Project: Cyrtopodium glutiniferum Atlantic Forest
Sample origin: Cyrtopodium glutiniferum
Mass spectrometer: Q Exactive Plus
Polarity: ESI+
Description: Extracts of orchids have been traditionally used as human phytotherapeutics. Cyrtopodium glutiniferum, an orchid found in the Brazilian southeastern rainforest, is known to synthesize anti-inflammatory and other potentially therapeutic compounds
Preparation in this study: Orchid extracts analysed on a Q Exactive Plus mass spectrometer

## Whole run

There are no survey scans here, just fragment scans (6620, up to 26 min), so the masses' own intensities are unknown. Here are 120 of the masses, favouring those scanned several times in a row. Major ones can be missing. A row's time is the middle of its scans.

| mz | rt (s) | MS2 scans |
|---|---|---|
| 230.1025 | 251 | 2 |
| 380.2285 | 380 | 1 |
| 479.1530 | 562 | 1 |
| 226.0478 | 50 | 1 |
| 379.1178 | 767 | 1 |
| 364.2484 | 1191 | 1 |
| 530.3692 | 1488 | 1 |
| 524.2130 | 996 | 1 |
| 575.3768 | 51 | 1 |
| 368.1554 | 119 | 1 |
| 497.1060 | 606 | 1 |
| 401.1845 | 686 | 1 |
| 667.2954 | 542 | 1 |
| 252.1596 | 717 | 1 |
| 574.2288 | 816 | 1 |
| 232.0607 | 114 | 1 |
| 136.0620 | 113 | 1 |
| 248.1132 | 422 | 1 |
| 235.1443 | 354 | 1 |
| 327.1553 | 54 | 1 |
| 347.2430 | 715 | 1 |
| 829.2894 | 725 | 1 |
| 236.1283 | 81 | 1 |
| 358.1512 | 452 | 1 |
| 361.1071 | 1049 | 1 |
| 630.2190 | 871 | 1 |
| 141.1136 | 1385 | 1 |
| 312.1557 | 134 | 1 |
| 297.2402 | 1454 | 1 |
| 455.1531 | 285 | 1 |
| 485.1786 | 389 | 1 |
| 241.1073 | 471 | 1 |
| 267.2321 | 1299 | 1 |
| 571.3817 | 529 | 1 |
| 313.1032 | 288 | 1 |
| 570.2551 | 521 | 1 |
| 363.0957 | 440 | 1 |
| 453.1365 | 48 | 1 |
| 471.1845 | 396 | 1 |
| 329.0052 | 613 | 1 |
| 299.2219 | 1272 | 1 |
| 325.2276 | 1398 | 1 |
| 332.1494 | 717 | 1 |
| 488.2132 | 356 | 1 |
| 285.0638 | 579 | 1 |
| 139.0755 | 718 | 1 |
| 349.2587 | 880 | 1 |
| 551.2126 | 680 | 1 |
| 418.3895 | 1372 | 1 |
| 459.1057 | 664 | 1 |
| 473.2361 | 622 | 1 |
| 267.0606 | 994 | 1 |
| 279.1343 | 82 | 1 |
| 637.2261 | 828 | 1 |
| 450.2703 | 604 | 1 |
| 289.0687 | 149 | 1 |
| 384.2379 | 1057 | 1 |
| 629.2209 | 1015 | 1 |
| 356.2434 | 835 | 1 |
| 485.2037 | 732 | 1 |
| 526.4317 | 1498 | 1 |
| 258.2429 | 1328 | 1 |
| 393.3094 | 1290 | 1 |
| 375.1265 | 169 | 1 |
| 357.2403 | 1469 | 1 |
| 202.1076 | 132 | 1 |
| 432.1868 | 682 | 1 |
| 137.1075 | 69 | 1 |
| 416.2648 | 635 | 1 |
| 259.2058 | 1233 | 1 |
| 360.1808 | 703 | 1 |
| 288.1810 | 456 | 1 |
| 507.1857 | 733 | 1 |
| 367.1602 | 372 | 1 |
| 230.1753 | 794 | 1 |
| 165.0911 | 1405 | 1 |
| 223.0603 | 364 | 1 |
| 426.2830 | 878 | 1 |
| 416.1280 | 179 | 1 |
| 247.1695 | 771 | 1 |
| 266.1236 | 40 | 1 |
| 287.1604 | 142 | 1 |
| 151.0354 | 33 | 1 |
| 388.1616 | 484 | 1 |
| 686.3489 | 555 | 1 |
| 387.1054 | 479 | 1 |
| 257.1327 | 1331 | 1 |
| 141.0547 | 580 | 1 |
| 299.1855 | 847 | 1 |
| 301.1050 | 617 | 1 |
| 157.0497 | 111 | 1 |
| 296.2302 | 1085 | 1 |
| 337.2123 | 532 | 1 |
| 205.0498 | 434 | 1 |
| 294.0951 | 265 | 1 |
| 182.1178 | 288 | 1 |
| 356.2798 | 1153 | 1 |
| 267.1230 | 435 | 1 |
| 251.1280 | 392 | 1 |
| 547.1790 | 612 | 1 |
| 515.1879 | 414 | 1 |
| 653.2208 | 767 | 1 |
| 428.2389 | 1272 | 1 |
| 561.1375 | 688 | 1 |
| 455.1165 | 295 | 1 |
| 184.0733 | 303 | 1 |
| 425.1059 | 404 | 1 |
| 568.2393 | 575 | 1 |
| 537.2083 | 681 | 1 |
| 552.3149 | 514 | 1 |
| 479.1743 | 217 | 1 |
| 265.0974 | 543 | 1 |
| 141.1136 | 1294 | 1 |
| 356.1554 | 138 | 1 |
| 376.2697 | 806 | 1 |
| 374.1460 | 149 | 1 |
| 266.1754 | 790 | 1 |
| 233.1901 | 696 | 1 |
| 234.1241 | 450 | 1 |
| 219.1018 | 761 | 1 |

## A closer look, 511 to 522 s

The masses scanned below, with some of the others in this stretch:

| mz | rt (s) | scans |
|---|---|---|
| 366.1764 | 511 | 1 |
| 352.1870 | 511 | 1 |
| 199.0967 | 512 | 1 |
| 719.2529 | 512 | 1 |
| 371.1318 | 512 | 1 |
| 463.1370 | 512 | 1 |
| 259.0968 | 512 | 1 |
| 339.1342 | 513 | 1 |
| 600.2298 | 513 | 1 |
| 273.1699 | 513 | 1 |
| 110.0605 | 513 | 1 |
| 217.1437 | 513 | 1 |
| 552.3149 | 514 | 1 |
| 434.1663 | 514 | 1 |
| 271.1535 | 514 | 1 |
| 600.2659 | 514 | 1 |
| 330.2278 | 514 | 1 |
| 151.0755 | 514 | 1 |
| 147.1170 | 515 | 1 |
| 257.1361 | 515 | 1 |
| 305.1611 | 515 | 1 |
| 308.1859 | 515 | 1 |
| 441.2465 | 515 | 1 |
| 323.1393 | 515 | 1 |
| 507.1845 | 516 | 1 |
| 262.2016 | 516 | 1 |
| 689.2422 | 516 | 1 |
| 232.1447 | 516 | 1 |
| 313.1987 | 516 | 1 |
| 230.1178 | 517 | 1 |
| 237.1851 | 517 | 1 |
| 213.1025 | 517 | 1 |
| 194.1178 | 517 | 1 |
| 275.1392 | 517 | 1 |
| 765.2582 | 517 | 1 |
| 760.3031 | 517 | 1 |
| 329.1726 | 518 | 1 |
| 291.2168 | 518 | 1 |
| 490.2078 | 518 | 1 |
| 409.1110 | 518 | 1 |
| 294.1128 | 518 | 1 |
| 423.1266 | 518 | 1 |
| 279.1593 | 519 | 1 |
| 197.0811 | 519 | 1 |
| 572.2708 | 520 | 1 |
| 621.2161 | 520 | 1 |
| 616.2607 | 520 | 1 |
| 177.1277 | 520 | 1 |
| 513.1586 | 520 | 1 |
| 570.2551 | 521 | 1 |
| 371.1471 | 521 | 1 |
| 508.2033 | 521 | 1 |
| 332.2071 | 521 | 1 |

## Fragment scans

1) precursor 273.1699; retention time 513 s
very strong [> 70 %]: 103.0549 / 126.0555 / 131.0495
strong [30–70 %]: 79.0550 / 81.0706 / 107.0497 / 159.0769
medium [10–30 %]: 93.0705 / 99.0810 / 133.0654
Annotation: Likely formula C14H24O5 ([M+H]+, ion C14H25O5+).
Peak formulas, by exact mass:
- 79.0550 = C6H7+
- 81.0706 = C6H9+
- 93.0705 = C7H9+
- 99.0810 = C6H11O+
- 103.0549 = C8H7+
- 107.0497 = C7H7O+
- 131.0495 = C9H7O+
- 133.0654 = C9H9O+

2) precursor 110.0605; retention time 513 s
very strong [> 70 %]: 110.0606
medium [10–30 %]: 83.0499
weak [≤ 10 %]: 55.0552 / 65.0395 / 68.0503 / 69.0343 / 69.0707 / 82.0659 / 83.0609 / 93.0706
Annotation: Likely formula C6H7NO ([M+H]+, ion C6H8NO+).
Peak formulas, by exact mass:
- 55.0552 = C4H7+
- 65.0395 = C5H5+
- 68.0503 = C4H6N+
- 69.0343 = C4H5O+
- 82.0659 = C5H8N+
- 83.0499 = C5H7O+
- 110.0606 = C6H8NO+ (precursor)

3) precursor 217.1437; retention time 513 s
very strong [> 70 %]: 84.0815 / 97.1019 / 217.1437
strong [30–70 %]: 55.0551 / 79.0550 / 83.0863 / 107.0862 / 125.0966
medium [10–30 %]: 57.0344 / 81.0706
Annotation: By mass alone: 125.0966 C8H13O+, 97.1019 C7H13+, 84.0815 C5H10N+, 83.0863 C6H11+, 81.0706 C6H9+. Often a marker: 84.0815 (lysine or pipecolate immonium); isomers are possible.

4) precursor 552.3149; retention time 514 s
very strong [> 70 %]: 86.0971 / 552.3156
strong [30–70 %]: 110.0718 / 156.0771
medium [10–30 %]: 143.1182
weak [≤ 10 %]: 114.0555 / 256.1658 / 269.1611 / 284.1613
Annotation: Ion formula C25H42N7O7+; adduct and structure open. Class: Polypeptides.
Peak formulas, by exact mass:
- 86.0971 = C5H12N+
- 110.0718 = C5H8N3+
- 114.0555 = C5H8NO2+
- 143.1182 = C7H15N2O+
- 156.0771 = C6H10N3O2+
- 256.1658 = C12H22N3O3+
- 284.1613 = C13H22N3O4+
- 552.3156 = C25H42N7O7+ (precursor)

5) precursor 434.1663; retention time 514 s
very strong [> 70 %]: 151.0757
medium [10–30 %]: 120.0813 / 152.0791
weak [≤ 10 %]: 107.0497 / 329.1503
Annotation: By mass alone: 120.0813 C8H10N+, 107.0497 C7H7O+. Often a marker: 120.0813 (phenylalanine immonium); isomers are possible.

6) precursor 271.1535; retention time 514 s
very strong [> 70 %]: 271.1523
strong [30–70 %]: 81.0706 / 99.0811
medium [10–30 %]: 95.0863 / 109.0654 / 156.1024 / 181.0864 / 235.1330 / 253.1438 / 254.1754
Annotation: Mass differences fit H2O to 253.1438, 2 H2O to 235.1330. By mass alone: 109.0654 C7H9O+, 99.0811 C6H11O+, 95.0863 C7H11+, 81.0706 C6H9+.

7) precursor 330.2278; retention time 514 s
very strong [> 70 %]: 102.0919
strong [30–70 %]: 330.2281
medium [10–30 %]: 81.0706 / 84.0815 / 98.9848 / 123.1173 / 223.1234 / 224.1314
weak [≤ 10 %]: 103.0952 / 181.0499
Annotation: Likely formula C17H31NO5 ([M+H]+, ion C17H32NO5+).
Chance of each structure for C17H31NO5 [M+H]+:
- 0.16 CCOC(=O)CCC(=O)OC1CC(C)(C)N(CCO)C(C)(C)C1 (in silico)
- 0.05 CCOC(=O)CCC(=O)OC(C)N1C(C)(C)CC(O)CC1(C)C
- 0.79 other
Peak formulas, by exact mass:
- 81.0706 = C6H9+
- 84.0815 = C5H10N+
- 102.0919 = C5H12NO+
- 123.1173 = C9H15+
- 181.0499 = C9H9O4+
- 330.2281 = C17H32NO5+ (precursor)

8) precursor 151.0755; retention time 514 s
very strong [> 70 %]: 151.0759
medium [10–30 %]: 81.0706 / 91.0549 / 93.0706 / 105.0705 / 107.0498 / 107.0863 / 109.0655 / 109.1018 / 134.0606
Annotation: Ion formula C9H11O2+; adduct and structure open.
Peak formulas, by exact mass:
- 81.0706 = C6H9+
- 91.0549 = C7H7+
- 93.0706 = C7H9+
- 105.0705 = C8H9+
- 107.0498 = C7H7O+
- 107.0863 = C8H11+
- 109.0655 = C7H9O+
- 151.0759 = C9H11O2+ (precursor)

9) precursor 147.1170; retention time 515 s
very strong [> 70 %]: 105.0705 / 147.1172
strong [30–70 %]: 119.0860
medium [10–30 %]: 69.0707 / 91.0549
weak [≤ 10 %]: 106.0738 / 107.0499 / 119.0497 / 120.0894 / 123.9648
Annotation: Ion formula C11H15+; adduct and structure open.
Peak formulas, by exact mass:
- 69.0707 = C5H9+
- 91.0549 = C7H7+
- 105.0705 = C8H9+
- 119.0860 = C9H11+
- 147.1172 = C11H15+ (precursor)

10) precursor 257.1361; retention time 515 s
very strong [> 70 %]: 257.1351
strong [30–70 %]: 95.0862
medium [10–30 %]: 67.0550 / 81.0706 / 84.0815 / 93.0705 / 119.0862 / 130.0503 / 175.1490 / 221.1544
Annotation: By mass alone: 119.0862 C9H11+, 95.0862 C7H11+, 93.0705 C7H9+, 84.0815 C5H10N+, 81.0706 C6H9+. Often a marker: 84.0815 (lysine or pipecolate immonium); isomers are possible.

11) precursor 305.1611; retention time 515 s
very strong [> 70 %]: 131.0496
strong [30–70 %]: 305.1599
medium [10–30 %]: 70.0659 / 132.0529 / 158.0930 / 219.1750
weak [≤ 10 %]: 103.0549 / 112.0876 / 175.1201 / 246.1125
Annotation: Ranked ion formulas (unconfirmed): C15H21N4O3+ 0.56. Top candidate: [M+H]+ of C15H20N4O3. If C15H21N4O3+: assigned product ions: 175.1201 C6H15N4O2+, 158.0930 C6H12N3O2+, 131.0496 C9H7O+, 112.0876 C5H10N3+, 103.0549 C8H7+, 70.0659 C4H8N+.

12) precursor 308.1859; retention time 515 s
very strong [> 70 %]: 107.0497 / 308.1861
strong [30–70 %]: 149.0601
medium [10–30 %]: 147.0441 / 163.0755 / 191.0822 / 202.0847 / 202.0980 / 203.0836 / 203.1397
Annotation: Ion formula C17H26NO4+; adduct and structure open.
Peak formulas, by exact mass:
- 107.0497 = C7H7O+
- 147.0441 = C9H7O2+
- 149.0601 = C9H9O2+
- 163.0755 = C10H11O2+
- 308.1861 = C17H26NO4+ (precursor)

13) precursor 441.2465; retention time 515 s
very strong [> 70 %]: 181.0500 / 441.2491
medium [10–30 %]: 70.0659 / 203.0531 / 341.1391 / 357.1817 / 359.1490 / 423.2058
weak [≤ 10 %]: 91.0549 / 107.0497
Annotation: By mass alone: 107.0497 C7H7O+, 91.0549 C7H7+, 70.0659 C4H8N+.

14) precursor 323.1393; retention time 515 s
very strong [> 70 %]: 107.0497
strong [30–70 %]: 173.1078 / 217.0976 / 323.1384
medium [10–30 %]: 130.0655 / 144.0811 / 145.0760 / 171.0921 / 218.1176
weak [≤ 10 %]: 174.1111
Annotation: Ranked ion formulas (unconfirmed): C19H19N2O3+ 0.87. Top candidate: [M+H]+ of C19H18N2O3. If C19H19N2O3+: fragment formulas: 218.1176 C13H16NO2+, 217.0976 C12H13N2O2+, 173.1078 C11H13N2+, 171.0921 C11H11N2+, 145.0760 C9H9N2+, 144.0811 C10H10N+, 130.0655 C9H8N+, 107.0497 C7H7O+.

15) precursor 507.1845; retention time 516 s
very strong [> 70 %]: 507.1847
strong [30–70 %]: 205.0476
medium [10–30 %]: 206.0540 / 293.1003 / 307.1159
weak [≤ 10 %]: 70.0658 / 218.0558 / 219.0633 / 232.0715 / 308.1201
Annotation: Likely formula C23H32O11 ([M+Na]+, ion C23H32NaO11+).
Peak formulas, by exact mass:
- 205.0476 = C9H10NaO4+
- 218.0558 = C10H11NaO4+•
- 219.0633 = C10H12NaO4+
- 293.1003 = C13H18NaO6+
- 307.1159 = C14H20NaO6+
- 507.1847 = C23H32NaO11+ (precursor)

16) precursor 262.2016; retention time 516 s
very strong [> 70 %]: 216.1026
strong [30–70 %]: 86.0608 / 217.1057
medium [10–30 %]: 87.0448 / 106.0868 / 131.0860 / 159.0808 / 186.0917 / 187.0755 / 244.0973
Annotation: Tentative composition C13H28NO4+. The call may need more than this one scan.

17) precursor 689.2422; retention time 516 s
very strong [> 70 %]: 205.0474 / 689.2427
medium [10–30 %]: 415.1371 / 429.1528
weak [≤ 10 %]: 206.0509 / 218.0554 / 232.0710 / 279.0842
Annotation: Likely formula C32H42O15 ([M+Na]+, ion C32H42NaO15+).
Chance of each structure for C32H42O15 [M+Na]+:
- 0.13 COc1cc(C(O)C(CO)Oc2c(OC)cc(C(O)C(CO)Oc3c(OC)cc(C(O)C(O)CO)cc3OC)cc2OC)ccc1O (in silico)
- 0.87 other
Peak formulas, by exact mass:
- 205.0474 = C9H10NaO4+
- 279.0842 = C12H16NaO6+
- 415.1371 = C20H24NaO8+
- 429.1528 = C21H26NaO8+
- 689.2427 = C32H42NaO15+ (precursor)

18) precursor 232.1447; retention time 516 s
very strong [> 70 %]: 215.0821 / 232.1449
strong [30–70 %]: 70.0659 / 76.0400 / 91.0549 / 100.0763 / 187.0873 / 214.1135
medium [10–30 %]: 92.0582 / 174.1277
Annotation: Mass differences fit C2H7N to 187.0873. By mass alone: 100.0763 C5H10NO+, 91.0549 C7H7+, 70.0659 C4H8N+. Often a marker: 91.0549 (benzyl or tropylium), 70.0659 (proline immonium); isomers are possible.

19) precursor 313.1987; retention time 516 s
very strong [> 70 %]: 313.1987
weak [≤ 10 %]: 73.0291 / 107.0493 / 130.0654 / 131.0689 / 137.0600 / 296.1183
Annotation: Likely formula C15H30O5 ([M+Na]+, ion C15H30NaO5+). This ion alone may not settle the call.
Peak formulas, by exact mass:
- 73.0291 = C3H5O2+
- 107.0493 = C7H7O+
- 137.0600 = C8H9O2+
- 313.1987 = C15H30NaO5+ (precursor)

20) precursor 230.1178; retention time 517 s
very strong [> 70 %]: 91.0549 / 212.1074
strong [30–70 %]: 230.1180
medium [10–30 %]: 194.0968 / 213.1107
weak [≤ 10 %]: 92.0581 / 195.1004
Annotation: Likely formula C14H15NO2 ([M+H]+, ion C14H16NO2+).
Peak formulas, by exact mass:
- 91.0549 = C7H7+
- 194.0968 = C14H12N+
- 212.1074 = C14H14NO+
- 230.1180 = C14H16NO2+ (precursor)

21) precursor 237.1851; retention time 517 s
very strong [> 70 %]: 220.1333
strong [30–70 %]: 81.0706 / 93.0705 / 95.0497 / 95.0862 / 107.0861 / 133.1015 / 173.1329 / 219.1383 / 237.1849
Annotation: Likely formula C15H24O2 ([M+H]+, ion C15H25O2+).
Peak formulas, by exact mass:
- 81.0706 = C6H9+
- 93.0705 = C7H9+
- 95.0497 = C6H7O+
- 95.0862 = C7H11+
- 107.0861 = C8H11+
- 133.1015 = C10H13+
- 173.1329 = C13H17+
- 237.1849 = C15H25O2+ (precursor)

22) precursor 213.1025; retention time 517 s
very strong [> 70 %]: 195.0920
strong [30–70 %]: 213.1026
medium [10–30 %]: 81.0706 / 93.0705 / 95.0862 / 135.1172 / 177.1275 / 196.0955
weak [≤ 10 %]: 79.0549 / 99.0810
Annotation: Likely formula C13H12N2O ([M+H]+, ion C13H13N2O+).
Chance of each structure for C13H12N2O [M+H]+:
- 0.10 Cordysinin C, CC(O)c1nccc2c1[nH]c1ccccc12
- 0.07 1-(9H-pyrido[3,4-b]indol-3-yl)ethanol, CC(O)c1cc2c(cn1)[nH]c1ccccc12
- 0.83 other
Peak formulas, by exact mass:
- 79.0549 = C6H7+
- 81.0706 = C6H9+
- 93.0705 = C7H9+
- 195.0920 = C13H11N2+
- 213.1026 = C13H13N2O+ (precursor)

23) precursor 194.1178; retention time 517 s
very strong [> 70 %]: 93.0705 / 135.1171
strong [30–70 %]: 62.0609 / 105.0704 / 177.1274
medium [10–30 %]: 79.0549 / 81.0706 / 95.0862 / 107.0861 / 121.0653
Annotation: Likely formula C11H15NO2 ([M+H]+, ion C11H16NO2+).
Peak formulas, by exact mass:
- 62.0609 = C2H8NO+
- 79.0549 = C6H7+
- 81.0706 = C6H9+
- 93.0705 = C7H9+
- 95.0862 = C7H11+
- 105.0704 = C8H9+
- 107.0861 = C8H11+
- 121.0653 = C8H9O+
- 135.1171 = C10H15+

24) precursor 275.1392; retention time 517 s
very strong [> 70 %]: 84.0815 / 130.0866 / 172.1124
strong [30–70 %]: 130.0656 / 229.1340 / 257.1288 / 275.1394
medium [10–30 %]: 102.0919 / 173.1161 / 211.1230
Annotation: Likely formula C15H18N2O3 ([M+H]+, ion C15H19N2O3+).
Peak formulas, by exact mass:
- 84.0815 = C5H10N+
- 102.0919 = C5H12NO+
- 130.0656 = C9H8N+
- 130.0866 = C6H12NO2+
- 172.1124 = C12H14N+
- 211.1230 = C14H15N2+
- 229.1340 = C14H17N2O+
- 257.1288 = C15H17N2O2+
- 275.1394 = C15H19N2O3+ (precursor)

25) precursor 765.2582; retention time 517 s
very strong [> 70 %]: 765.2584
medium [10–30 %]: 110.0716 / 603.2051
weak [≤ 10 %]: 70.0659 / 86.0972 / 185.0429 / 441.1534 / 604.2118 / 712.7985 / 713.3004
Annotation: Mass differences fit C12H20O10 to 441.1534. By mass alone: 110.0716 C5H8N3+, 86.0972 C5H12N+, 70.0659 C4H8N+. Often a marker: 110.0716 (histidine immonium), 70.0659 (proline immonium); isomers are possible.

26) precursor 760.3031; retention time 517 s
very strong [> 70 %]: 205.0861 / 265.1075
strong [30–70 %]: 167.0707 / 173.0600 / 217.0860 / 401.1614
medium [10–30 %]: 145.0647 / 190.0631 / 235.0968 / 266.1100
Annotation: Likely Eleutheroside E, COc1cc(C2OCC3C(c4cc(OC)c(OC5OC(CO)C(O)C(O)C5O)c(OC)c4)OCC23)cc(OC)c1OC1OC(CO)C(O)C(O)C1O or a close isomer (C34H46O18, [M+NH4]+). Class: Lignan glycosides.
Peak formulas, by exact mass:
- 145.0647 = C10H9O+
- 167.0707 = C9H11O3+
- 173.0600 = C11H9O2+
- 190.0631 = C11H10O3+•
- 205.0861 = C12H13O3+
- 217.0860 = C13H13O3+
- 235.0968 = C13H15O4+
- 265.1075 = C14H17O5+
- 401.1614 = C22H25O7+

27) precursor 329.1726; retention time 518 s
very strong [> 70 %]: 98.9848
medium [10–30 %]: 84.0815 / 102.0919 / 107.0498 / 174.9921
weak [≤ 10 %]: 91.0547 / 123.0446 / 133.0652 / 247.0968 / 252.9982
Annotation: Comes out with scan 19, and together they fit one molecule, C15H30O5, as [M+Na]+ there and [M+K]+ here. Without that clue: By mass alone: 123.0446 C7H7O2+, 107.0498 C7H7O+, 102.0919 C5H12NO+, 91.0547 C7H7+, 84.0815 C5H10N+.

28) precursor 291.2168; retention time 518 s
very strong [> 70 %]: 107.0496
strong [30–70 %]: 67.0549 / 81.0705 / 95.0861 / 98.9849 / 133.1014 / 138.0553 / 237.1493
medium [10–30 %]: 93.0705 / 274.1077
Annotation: Appears at about the same time as scan 19, and together they fit one molecule, C15H30O5, as [M+Na]+ there and [M+H]+ here. Without that clue: By mass alone: 81.0705 C6H9+, 67.0549 C5H7+.

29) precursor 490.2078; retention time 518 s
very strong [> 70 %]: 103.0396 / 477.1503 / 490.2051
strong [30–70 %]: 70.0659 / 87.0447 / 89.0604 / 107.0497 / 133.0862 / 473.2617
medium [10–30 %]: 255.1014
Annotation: By mass alone: 133.0862 C6H13O3+, 107.0497 C7H7O+, 103.0396 C4H7O3+, 89.0604 C4H9O2+, 87.0447 C4H7O2+. Often a marker: 133.0862 (polyethylene glycol unit), 89.0604 (polyethylene glycol unit); isomers are possible.

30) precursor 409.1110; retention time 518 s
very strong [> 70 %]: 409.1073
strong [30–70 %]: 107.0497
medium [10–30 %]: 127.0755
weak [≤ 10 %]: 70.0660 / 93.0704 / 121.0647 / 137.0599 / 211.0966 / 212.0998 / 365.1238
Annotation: By mass alone: 127.0755 C7H11O2+, 107.0497 C7H7O+, 93.0704 C7H9+.

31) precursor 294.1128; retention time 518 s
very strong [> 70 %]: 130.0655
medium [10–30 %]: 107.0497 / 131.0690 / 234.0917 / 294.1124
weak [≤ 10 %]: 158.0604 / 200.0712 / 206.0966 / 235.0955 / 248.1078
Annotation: Likely formula C18H15NO3 ([M+H]+, ion C18H16NO3+).
Peak formulas, by exact mass:
- 107.0497 = C7H7O+
- 130.0655 = C9H8N+
- 158.0604 = C10H8NO+
- 200.0712 = C12H10NO2+
- 206.0966 = C15H12N+
- 234.0917 = C16H12NO+
- 248.1078 = C17H14NO+
- 294.1124 = C18H16NO3+ (precursor)

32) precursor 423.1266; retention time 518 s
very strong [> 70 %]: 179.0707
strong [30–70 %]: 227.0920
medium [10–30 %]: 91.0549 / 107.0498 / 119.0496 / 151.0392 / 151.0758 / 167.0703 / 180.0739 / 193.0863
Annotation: By mass alone: 151.0392 C8H7O3+, 107.0498 C7H7O+, 91.0549 C7H7+.

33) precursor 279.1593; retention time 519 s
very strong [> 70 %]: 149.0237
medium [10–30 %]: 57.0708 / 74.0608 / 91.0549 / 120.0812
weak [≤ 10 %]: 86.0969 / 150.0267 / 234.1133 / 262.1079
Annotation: By mass alone: 149.0237 C8H5O3+, 120.0812 C8H10N+, 91.0549 C7H7+, 74.0608 C3H8NO+. Often a marker: 149.0237 (phthalate), 120.0812 (phenylalanine immonium); isomers are possible.

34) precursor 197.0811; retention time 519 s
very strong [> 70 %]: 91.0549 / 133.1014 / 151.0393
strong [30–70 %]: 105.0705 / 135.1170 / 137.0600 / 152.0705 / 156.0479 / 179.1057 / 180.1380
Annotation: Mass differences fit C2H6O to 151.0393, C2H4O2 to 137.0600. By mass alone: 151.0393 C8H7O3+, 105.0705 C8H9+, 91.0549 C7H7+. Often a marker: 91.0549 (benzyl or tropylium); isomers are possible.

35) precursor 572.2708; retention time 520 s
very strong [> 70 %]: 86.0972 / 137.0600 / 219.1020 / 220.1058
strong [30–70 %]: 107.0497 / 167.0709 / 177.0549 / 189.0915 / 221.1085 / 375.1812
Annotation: Ion formula C27H42NO12+; adduct and structure open.
Peak formulas, by exact mass:
- 107.0497 = C7H7O+
- 137.0600 = C8H9O2+
- 167.0709 = C9H11O3+
- 177.0549 = C10H9O3+
- 189.0915 = C12H13O2+
- 219.1020 = C13H15O3+
- 375.1812 = C21H27O6+

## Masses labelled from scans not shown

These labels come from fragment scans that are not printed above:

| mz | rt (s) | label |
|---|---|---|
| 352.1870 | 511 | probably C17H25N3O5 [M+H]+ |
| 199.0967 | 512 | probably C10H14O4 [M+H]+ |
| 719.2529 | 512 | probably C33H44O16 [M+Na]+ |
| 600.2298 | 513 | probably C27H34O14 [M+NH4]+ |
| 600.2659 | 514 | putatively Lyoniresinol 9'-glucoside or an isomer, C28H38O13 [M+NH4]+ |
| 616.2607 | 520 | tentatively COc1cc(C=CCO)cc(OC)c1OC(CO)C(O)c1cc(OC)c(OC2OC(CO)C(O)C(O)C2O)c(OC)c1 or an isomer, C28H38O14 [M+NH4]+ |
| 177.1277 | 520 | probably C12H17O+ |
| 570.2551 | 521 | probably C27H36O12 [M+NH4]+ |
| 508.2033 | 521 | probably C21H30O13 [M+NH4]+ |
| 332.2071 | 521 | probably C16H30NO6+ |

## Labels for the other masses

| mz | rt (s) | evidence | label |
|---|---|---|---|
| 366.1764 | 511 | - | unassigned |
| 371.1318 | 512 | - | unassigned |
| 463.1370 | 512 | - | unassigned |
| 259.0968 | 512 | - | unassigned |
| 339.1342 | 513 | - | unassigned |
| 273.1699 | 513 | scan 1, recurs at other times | probably C14H24O5 [M+H]+ (perhaps background, or a peak's tail) |
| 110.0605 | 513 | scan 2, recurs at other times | probably C6H7NO [M+H]+ (perhaps background, or a peak's tail) |
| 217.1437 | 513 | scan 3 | unassigned |
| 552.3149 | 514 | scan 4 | C25H42N7O7+ |
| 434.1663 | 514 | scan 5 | unassigned |
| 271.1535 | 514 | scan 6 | unassigned |
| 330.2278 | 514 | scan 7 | probably C17H31NO5 [M+H]+ |
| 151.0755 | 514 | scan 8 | C9H11O2+ |
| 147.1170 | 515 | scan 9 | C11H15+ |
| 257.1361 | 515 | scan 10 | unassigned |
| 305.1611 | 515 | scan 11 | unassigned |
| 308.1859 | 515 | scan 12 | C17H26NO4+ |
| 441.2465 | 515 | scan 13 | unassigned |
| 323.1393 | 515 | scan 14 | unassigned |
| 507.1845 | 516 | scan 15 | probably C23H32O11 [M+Na]+ |
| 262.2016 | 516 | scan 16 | tentatively C13H28NO4+ |
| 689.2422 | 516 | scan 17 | probably C32H42O15 [M+Na]+ |
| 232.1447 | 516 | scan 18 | unassigned |
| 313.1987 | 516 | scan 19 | probably C15H30O5 [M+Na]+ |
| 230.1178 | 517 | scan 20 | probably C14H15NO2 [M+H]+ |
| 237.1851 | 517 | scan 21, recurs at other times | probably C15H24O2 [M+H]+ (perhaps background, or a peak's tail) |
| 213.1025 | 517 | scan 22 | probably C13H12N2O [M+H]+ |
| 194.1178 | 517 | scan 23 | probably C11H15NO2 [M+H]+ |
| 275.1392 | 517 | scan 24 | probably C15H18N2O3 [M+H]+ |
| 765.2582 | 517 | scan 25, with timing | probably [M+Na]+ of the molecule that gives 760.3031 (likely Eleutheroside E or an isomer) |
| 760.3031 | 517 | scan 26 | likely Eleutheroside E or an isomer, C34H46O18 [M+NH4]+ |
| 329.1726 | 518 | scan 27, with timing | probably [M+K]+ of the molecule that gives 313.1987 (C15H30O5) |
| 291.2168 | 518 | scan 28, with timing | probably [M+H]+ of the molecule that gives 313.1987 (C15H30O5) |
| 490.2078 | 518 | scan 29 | unassigned |
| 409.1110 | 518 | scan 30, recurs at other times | unassigned (perhaps background, or a peak's tail) |
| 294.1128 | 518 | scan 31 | probably C18H15NO3 [M+H]+ |
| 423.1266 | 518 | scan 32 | unassigned |
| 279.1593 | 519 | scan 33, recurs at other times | unassigned (perhaps background, or a peak's tail) |
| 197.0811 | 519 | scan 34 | unassigned |
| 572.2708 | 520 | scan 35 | C27H42NO12+ |
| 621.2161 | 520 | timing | probably [M+Na]+ of the molecule that gives 616.2607 (C28H38O14) |
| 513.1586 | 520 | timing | probably [M+Na]+ of the molecule that gives 508.2033 (C21H30O13) |
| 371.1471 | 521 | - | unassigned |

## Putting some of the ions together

- At 516 s, 3 masses probably come from one molecule, C15H30O5: 313.1987 [M+Na]+, 291.2168 [M+H]+ and 329.1726 [M+K]+.
- At 517 s, 2 masses probably come from one molecule, likely Eleutheroside E or an isomer (C34H46O18): 760.3031 [M+NH4]+ and 765.2582 [M+Na]+.
- At 520 s, 2 masses probably come from one molecule, tentatively COc1cc(C=CCO)cc(OC)c1OC(CO)C(O)c1cc(OC)c(OC2OC(CO)C(O)C(O)C2O)c(OC)c1 or an isomer (C28H38O14): 616.2607 [M+NH4]+ and 621.2161 [M+Na]+.
- At 521 s, 2 masses probably come from one molecule, C21H30O13: 508.2033 [M+NH4]+ and 513.1586 [M+Na]+.